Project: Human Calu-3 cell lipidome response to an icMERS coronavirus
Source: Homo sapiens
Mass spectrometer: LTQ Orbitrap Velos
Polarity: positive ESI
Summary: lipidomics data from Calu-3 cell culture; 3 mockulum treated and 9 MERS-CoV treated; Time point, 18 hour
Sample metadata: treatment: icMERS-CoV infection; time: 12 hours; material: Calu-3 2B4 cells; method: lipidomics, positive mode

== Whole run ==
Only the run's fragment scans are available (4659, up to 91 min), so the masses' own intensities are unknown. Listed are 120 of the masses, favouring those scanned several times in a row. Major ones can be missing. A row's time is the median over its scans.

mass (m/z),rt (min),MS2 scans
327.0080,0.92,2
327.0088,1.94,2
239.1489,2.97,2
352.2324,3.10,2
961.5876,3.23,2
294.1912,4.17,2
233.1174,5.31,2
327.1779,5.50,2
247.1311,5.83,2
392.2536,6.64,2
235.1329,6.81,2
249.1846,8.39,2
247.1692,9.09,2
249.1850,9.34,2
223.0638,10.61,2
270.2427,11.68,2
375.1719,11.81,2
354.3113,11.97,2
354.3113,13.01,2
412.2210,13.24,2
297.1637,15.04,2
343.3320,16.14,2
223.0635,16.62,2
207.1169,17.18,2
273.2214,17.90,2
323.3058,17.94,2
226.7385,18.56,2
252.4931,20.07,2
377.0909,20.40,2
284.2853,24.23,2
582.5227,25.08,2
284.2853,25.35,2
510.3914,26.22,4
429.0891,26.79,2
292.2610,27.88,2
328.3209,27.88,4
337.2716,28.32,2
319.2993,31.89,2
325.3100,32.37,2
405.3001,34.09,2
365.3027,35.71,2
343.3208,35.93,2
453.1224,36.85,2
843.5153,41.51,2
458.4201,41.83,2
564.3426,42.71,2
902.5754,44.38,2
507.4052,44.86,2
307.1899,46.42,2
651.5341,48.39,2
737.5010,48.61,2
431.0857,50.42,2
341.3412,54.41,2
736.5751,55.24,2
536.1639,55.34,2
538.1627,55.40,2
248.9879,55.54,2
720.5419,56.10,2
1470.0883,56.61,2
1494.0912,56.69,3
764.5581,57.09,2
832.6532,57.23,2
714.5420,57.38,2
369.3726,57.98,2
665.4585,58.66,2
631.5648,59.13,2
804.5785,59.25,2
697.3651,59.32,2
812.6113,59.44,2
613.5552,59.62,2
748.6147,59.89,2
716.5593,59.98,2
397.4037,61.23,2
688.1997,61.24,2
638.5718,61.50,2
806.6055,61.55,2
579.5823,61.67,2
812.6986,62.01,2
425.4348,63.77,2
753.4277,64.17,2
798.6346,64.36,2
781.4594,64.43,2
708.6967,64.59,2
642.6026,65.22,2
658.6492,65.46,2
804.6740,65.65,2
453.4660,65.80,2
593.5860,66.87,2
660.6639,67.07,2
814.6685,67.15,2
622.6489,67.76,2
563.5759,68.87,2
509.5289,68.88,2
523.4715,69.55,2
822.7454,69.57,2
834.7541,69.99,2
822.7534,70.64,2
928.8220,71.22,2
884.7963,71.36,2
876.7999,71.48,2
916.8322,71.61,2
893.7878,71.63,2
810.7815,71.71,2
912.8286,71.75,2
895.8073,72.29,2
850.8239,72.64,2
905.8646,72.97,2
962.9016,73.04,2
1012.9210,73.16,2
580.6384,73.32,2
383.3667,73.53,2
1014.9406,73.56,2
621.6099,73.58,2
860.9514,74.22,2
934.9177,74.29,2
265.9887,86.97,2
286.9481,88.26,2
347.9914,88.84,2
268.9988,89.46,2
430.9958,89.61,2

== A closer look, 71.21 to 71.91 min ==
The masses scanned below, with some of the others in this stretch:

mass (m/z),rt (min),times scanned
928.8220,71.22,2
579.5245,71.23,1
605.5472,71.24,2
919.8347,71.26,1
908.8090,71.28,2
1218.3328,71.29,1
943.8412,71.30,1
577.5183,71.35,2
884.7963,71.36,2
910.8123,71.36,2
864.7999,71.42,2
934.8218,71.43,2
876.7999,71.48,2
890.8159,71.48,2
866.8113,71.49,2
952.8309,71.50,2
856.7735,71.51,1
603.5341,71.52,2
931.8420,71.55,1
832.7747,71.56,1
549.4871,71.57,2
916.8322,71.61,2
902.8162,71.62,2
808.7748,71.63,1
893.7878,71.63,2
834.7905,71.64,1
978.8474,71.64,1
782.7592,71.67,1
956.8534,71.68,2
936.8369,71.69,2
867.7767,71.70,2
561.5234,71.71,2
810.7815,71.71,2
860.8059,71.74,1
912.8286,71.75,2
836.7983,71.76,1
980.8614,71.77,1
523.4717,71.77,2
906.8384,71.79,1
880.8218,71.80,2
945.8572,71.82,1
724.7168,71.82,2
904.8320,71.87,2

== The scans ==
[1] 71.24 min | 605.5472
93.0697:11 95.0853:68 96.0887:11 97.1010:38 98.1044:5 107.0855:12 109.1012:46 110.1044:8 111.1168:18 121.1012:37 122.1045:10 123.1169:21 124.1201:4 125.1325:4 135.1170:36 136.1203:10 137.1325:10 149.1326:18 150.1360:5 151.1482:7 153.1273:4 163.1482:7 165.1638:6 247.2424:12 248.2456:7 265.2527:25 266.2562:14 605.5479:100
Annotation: Composition C39H73O4+; not identified further. Estimated probability 0.96. Class: Glycerolipids.
Peak assignments: 93.0697: C7H9+ | 95.0853: C7H11+ | 97.1010: C7H13+ | 107.0855: C8H11+ | 109.1012: C8H13+ | 111.1168: C8H15+ | 121.1012: C9H13+ | 123.1169: C9H15+ | 125.1325: C9H17+ | 135.1170: C10H15+ | 137.1325: C10H17+ | 149.1326: C11H17+ | 151.1482: C11H19+ | 153.1273: C10H17O+ | 163.1482: C12H19+ | 165.1638: C12H21+ | 247.2424: C18H31+ | 265.2527: C18H33O+ | 605.5479: C39H73O4+ (precursor)

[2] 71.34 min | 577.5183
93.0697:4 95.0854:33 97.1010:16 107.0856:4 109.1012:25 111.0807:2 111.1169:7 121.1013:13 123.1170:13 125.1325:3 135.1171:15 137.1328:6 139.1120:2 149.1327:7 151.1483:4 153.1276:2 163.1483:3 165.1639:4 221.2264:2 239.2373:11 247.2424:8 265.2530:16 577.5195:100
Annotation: Composition C37H69O4+; not identified further. Estimated probability 1.00. Class: Glycerolipids.
Peak assignments: 93.0697: C7H9+ | 95.0854: C7H11+ | 97.1010: C7H13+ | 107.0856: C8H11+ | 109.1012: C8H13+ | 111.0807: C7H11O+ | 111.1169: C8H15+ | 121.1013: C9H13+ | 123.1170: C9H15+ | 125.1325: C9H17+ | 135.1171: C10H15+ | 137.1328: C10H17+ | 139.1120: C9H15O+ | 149.1327: C11H17+ | 151.1483: C11H19+ | 153.1276: C10H17O+ | 163.1483: C12H19+ | 165.1639: C12H21+ | 221.2264: C16H29+ | 239.2373: C16H31O+ | 247.2424: C18H31+ | 265.2530: C18H33O+ | 577.5195: C37H69O4+ (precursor)

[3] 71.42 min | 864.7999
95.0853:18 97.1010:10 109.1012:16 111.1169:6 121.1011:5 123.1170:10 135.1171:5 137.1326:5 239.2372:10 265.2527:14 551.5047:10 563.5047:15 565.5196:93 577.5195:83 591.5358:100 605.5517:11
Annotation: Lipid: TG 51:1 (C54H102O6, [M+NH4]+). Sum composition; the individual chains are not resolved.
Peak assignments: 95.0853: C7H11+ | 97.1010: C7H13+ | 109.1012: C8H13+ | 111.1169: C8H15+ | 121.1011: C9H13+ | 123.1170: C9H15+ | 135.1171: C10H15+ | 137.1326: C10H17+ | 239.2372: C16H31O+ | 265.2527: C18H33O+ | 551.5047: C35H67O4+ | 563.5047: C36H67O4+ | 565.5196: C36H69O4+ | 577.5195: C37H69O4+ | 591.5358: C38H71O4+ | 605.5517: C39H73O4+

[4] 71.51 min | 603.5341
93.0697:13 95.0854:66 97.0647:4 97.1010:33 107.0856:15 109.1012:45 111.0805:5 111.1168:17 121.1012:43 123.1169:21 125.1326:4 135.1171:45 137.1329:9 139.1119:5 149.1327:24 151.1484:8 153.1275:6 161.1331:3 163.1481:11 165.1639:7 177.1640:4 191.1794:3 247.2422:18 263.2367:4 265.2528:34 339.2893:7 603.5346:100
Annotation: Composition C39H71O4+; not identified further. Estimated probability 1.00. Class: Glycerolipids.
Peak assignments: 93.0697: C7H9+ | 95.0854: C7H11+ | 97.0647: C6H9O+ | 97.1010: C7H13+ | 107.0856: C8H11+ | 109.1012: C8H13+ | 111.0805: C7H11O+ | 111.1168: C8H15+ | 121.1012: C9H13+ | 123.1169: C9H15+ | 125.1326: C9H17+ | 135.1171: C10H15+ | 137.1329: C10H17+ | 139.1119: C9H15O+ | 149.1327: C11H17+ | 151.1484: C11H19+ | 153.1275: C10H17O+ | 161.1331: C12H17+ | 163.1481: C12H19+ | 165.1639: C12H21+ | 177.1640: C13H21+ | 191.1794: C14H23+ | 247.2422: C18H31+ | 263.2367: C18H31O+ | 265.2528: C18H33O+ | 339.2893: C21H39O3+ | 603.5346: C39H71O4+ (precursor)

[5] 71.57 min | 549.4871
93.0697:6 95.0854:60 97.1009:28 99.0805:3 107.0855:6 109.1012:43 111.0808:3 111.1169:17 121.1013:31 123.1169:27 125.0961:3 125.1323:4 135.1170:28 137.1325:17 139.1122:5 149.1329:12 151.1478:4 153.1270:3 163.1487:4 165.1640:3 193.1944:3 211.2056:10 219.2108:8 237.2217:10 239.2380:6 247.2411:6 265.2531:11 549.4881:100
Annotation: Composition C35H65O4+; not identified further. Estimated probability 0.99. Class: Glycerolipids.
Peak assignments: 93.0697: C7H9+ | 95.0854: C7H11+ | 97.1009: C7H13+ | 99.0805: C6H11O+ | 107.0855: C8H11+ | 109.1012: C8H13+ | 111.0808: C7H11O+ | 111.1169: C8H15+ | 121.1013: C9H13+ | 123.1169: C9H15+ | 125.0961: C8H13O+ | 125.1323: C9H17+ | 135.1170: C10H15+ | 137.1325: C10H17+ | 139.1122: C9H15O+ | 149.1329: C11H17+ | 151.1478: C11H19+ | 153.1270: C10H17O+ | 163.1487: C12H19+ | 165.1640: C12H21+ | 193.1944: C14H25+ | 211.2056: C14H27O+ | 219.2108: C16H27+ | 237.2217: C16H29O+ | 239.2380: C16H31O+ | 247.2411: C18H31+ | 265.2531: C18H33O+ | 549.4881: C35H65O4+ (precursor)

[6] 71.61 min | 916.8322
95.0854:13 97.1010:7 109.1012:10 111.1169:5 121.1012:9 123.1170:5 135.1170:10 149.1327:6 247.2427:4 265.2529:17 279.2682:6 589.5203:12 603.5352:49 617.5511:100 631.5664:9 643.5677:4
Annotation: Level 3: TG 55:3 | C58H106O6 | [M+NH4]+.
Peak assignments: 95.0854: C7H11+ | 97.1010: C7H13+ | 109.1012: C8H13+ | 111.1169: C8H15+ | 121.1012: C9H13+ | 123.1170: C9H15+ | 135.1170: C10H15+ | 149.1327: C11H17+ | 247.2427: C18H31+ | 265.2529: C18H33O+ | 279.2682: C19H35O+ | 589.5203: C38H69O4+ | 603.5352: C39H71O4+ | 617.5511: C40H73O4+ | 631.5664: C41H75O4+ | 643.5677: C42H75O4+

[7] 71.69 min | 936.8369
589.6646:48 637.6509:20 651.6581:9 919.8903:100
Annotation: Tentative composition C61H110NO5+. This scan alone may not settle the call. Some main peaks are unassigned, so the spectrum may be mixed.

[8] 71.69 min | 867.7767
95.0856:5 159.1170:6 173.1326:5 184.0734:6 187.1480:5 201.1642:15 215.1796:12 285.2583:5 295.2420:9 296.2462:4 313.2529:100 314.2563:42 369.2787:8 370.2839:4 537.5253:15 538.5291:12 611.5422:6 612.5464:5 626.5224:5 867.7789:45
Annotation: Tentative composition C57H103O5+.
Peak assignments: 95.0856: C7H11+ | 159.1170: C12H15+ | 173.1326: C13H17+ | 187.1480: C14H19+ | 201.1642: C15H21+ | 215.1796: C16H23+ | 285.2583: C21H33+ | 295.2420: C22H31+ | 313.2529: C22H33O+ | 369.2787: C25H37O2+ | 537.5253: C35H69O3+ | 611.5422: C41H71O3+ | 867.7789: C57H103O5+ (precursor)

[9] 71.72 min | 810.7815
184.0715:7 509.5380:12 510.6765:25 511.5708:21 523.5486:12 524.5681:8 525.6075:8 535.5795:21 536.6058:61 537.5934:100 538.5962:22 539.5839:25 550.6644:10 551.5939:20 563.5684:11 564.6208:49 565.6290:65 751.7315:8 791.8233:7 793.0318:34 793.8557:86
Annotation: Tentative composition C51H102NO5+. The selected precursor is its M+2 isotope peak.

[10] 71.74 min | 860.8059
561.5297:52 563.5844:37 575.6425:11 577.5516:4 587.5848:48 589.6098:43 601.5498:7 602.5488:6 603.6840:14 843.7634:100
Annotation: Tentative composition C55H106NO5+.

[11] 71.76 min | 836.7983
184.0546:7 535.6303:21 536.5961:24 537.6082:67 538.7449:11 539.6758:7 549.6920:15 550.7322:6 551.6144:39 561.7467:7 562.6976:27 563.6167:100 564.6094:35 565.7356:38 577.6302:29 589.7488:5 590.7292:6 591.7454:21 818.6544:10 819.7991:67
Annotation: Tentative composition C53H104NO5+. The selected precursor is its M+2 isotope peak.

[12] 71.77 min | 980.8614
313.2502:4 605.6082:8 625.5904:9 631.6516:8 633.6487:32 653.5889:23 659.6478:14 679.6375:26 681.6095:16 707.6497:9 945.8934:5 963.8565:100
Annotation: Tentative composition C63H114NO6+. This scan alone may not settle the call.

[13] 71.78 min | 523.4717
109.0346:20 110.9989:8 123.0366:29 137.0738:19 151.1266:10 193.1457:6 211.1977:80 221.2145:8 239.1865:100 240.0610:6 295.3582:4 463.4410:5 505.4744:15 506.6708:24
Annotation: Composition C33H63O4+; not identified further. This scan alone may not settle the call.

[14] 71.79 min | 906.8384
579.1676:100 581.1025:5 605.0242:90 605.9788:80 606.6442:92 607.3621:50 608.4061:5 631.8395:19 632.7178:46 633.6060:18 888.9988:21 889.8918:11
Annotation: Composition C57H110NO6+; not identified further. The selected precursor is its M+2 isotope peak.

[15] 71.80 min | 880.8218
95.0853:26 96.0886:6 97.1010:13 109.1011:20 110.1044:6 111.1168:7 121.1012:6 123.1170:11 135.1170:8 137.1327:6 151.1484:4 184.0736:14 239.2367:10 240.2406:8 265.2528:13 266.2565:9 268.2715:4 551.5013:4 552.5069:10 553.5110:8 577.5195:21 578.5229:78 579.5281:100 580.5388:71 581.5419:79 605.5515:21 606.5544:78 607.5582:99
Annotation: Tentative composition C55H108NO6+. The selected precursor is its M+2 isotope peak.

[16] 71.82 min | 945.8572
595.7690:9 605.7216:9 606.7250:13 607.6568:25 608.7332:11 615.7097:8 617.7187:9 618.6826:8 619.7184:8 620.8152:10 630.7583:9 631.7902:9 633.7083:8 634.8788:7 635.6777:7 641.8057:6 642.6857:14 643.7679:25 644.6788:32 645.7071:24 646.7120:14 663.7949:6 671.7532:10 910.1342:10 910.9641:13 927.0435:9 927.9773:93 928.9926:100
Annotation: Tentative composition C59H113N2O6+. Another ion of the same compound would help confirm this.

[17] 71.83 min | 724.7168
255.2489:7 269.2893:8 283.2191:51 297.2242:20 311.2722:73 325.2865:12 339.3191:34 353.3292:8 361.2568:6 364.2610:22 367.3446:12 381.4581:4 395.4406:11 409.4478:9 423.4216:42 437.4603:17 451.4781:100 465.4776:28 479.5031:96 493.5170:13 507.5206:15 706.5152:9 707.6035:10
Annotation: Tentative composition C46H94NO4+. This scan alone may not settle the call.

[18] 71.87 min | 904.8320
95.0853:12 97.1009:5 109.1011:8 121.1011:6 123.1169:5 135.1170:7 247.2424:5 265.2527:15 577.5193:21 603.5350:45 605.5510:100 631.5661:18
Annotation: Level 3: TG 54:2 | C57H106O6 | [M+NH4]+.
Peak assignments: 95.0853: C7H11+ | 97.1009: C7H13+ | 109.1011: C8H13+ | 121.1011: C9H13+ | 123.1169: C9H15+ | 135.1170: C10H15+ | 247.2424: C18H31+ | 265.2527: C18H33O+ | 577.5193: C37H69O4+ | 603.5350: C39H71O4+ | 605.5510: C39H73O4+ | 631.5661: C41H75O4+

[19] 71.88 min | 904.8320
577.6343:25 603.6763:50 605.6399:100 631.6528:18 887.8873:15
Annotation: Tentative composition C57H110NO6+. This scan alone may not settle the call.

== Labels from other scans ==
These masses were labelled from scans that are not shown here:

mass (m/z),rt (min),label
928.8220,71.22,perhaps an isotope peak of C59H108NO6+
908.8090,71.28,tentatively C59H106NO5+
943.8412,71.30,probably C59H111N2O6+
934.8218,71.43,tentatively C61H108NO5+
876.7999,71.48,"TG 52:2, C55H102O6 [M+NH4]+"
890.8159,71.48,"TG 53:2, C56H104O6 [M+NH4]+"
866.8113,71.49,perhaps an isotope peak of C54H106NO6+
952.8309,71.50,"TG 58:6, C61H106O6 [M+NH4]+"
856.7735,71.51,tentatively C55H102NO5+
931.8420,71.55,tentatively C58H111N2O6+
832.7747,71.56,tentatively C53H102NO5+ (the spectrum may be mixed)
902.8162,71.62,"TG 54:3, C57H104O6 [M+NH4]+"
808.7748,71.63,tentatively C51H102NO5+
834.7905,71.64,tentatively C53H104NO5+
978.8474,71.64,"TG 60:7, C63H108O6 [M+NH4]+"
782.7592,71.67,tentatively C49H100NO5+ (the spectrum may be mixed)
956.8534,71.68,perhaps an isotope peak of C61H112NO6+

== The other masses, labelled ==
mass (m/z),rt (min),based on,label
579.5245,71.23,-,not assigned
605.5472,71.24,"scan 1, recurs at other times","C39H73O4+ (perhaps background, or a peak's tail)"
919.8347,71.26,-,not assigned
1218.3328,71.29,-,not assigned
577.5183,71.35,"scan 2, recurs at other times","C37H69O4+ (perhaps background, or a peak's tail)"
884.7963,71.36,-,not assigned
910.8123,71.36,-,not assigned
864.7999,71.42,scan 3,"TG 51:1, C54H102O6 [M+NH4]+"
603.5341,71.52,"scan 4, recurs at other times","C39H71O4+ (perhaps background, or a peak's tail)"
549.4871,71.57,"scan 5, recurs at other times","C35H65O4+ (perhaps background, or a peak's tail)"
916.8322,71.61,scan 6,"TG 55:3, C58H106O6 [M+NH4]+"
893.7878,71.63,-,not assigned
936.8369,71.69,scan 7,tentatively C61H110NO5+ (the spectrum may be mixed)
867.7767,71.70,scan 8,tentatively C57H103O5+
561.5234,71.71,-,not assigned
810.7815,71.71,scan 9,perhaps an isotope peak of C51H102NO5+
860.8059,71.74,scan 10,tentatively C55H106NO5+
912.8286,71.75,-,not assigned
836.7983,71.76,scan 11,perhaps an isotope peak of C53H104NO5+
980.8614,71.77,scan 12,tentatively C63H114NO6+
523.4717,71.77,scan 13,probably C33H63O4+
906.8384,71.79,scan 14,perhaps an isotope peak of C57H110NO6+
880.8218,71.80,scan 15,perhaps an isotope peak of C55H108NO6+
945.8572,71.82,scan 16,tentatively C59H113N2O6+
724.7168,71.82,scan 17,tentatively C46H94NO4+
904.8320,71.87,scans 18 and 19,"TG 54:2, C57H106O6 [M+NH4]+"